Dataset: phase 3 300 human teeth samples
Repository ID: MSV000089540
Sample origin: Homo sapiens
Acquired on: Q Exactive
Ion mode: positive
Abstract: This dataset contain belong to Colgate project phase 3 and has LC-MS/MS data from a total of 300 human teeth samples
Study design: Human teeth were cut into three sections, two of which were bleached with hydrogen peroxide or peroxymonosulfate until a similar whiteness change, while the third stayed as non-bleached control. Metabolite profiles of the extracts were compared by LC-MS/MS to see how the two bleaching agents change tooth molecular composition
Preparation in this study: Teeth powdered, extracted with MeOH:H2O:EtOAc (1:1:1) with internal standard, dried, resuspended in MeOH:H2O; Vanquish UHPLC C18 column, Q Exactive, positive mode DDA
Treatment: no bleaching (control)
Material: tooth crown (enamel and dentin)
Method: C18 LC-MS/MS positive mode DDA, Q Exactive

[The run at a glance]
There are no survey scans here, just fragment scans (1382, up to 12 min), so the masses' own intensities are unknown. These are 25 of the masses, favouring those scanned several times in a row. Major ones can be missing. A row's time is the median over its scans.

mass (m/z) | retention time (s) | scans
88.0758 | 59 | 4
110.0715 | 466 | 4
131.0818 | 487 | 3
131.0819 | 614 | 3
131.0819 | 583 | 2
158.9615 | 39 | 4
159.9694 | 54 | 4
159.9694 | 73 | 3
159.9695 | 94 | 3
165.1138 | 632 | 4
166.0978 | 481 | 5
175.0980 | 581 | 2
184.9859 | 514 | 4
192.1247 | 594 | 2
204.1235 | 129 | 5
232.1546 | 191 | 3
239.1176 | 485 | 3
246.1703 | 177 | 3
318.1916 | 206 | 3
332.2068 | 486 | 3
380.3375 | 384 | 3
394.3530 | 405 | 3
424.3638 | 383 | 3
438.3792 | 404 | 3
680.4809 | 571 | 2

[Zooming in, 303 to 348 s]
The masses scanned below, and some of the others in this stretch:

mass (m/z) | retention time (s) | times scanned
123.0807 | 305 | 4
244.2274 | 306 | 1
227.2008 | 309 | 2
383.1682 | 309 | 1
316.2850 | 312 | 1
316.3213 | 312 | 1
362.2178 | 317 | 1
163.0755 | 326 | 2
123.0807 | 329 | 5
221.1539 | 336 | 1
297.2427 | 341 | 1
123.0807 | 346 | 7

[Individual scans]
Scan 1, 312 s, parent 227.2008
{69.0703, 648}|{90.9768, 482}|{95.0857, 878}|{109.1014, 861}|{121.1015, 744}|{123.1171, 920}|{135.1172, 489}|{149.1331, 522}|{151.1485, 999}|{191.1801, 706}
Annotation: Ion C14H27O2+, likely [M+H]+ of C14H26O2; structure open.
Fragment ions: 191.1801 C14H23+ loss of 2 H2O | 151.1485 C11H19+ loss of C3H8O2 | 149.1331 C11H17+ | 123.1171 C9H15+ | 121.1015 C9H13+ | 109.1014 C8H13+ | 95.0857 C7H11+ | 69.0703 C5H9+

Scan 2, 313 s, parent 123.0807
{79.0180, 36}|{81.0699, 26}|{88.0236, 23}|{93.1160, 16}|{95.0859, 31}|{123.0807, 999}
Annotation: Ion C8H11O+, likely [M+H]+ of C8H10O; structure open.
Fragment ions: 123.0807 C8H11O+ precursor | 95.0859 C7H11+ loss of CO | 81.0699 C6H9+ loss of C2H2O | 79.0180 C5H3O+ loss of C3H8
Ranked candidates for C8H10O [M+H]+: 7-methylidenebicyclo[2.2.1]heptan-2-one, C=C1C2CCC1C(=O)C2: 0.08 | 2-Methylbenzyl alcohol, Cc1ccccc1CO: 0.05 | 6-methylbicyclo[2.2.1]hept-5-en-2-one, CC1=CC2CC(=O)C1C2: 0.03 | something else: 0.84

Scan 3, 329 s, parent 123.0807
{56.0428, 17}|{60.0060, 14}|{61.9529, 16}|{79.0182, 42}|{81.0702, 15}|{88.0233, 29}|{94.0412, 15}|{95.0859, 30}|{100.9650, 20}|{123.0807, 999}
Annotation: Ion formula C8H11O+; adduct and structure open.
Fragment ions: 123.0807 C8H11O+ precursor | 95.0859 C7H11+ loss of CO | 94.0412 C6H6O+• | 81.0702 C6H9+ loss of C2H2O | 79.0182 C5H3O+ loss of C3H8
Ranked candidates for C8H10O [M+H]+: 6-methylbicyclo[2.2.1]hept-5-en-2-one, CC1=CC2CC(=O)C1C2: 0.05 | 2-propylcyclopenta-2,4-dien-1-one, CCCC1=CC=CC1=O: 0.05 | 7-methylidenebicyclo[2.2.1]heptan-2-one, C=C1C2CCC1C(=O)C2: 0.04 | something else: 0.86

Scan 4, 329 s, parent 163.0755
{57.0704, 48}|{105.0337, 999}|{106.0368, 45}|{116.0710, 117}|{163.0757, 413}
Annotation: Ion formula C10H11O2+; adduct and structure open.
Fragment ions: 163.0757 C10H11O2+ precursor | 105.0337 C7H5O+ loss of C3H6O
Ranked candidates for C10H10O2 [M+H]+: Benzoylacetone, CC(=O)CC(=O)c1ccccc1: 0.48 | Allyl benzoate, C=CCOC(=O)c1ccccc1: 0.10 | something else: 0.42

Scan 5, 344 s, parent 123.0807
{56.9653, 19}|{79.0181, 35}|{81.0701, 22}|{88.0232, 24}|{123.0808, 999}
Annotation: Ion C8H11O+, likely [M+H]+ of C8H10O; structure open.
Fragment ions: 123.0808 C8H11O+ precursor | 81.0701 C6H9+ loss of C2H2O | 79.0181 C5H3O+ loss of C3H8
Ranked candidates for C8H10O [M+H]+: 2-Phenylethanol, OCCc1ccccc1: 0.34 | 9-oxabicyclo[4.2.1]nona-2,4-diene, C1=CC2CCC(C=C1)O2: 0.05 | Benzyl methyl ether, COCc1ccccc1: 0.04 | something else: 0.57

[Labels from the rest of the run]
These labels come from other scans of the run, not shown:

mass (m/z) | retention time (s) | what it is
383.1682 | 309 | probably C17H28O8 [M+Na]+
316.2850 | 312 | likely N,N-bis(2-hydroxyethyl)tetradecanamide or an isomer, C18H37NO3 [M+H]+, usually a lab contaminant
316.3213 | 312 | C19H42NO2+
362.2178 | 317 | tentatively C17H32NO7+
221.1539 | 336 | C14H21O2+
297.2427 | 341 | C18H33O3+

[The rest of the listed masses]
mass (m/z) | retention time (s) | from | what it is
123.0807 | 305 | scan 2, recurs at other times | probably C8H10O [M+H]+ (perhaps background, or a peak's tail)
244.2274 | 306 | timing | probably [M+NH4]+ of the molecule that gives 227.2008 (C14H26O2)
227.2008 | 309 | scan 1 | probably C14H26O2 [M+H]+
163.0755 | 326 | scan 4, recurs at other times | C10H11O2+ (perhaps background, or a peak's tail)
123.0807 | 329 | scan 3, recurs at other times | C8H11O+ (perhaps background, or a peak's tail)
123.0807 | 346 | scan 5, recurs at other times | probably C8H10O [M+H]+ (perhaps background, or a peak's tail)

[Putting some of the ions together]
- At 309 s, 2 masses probably come from one molecule, C14H26O2: 227.2008 [M+H]+ and 244.2274 [M+NH4]+.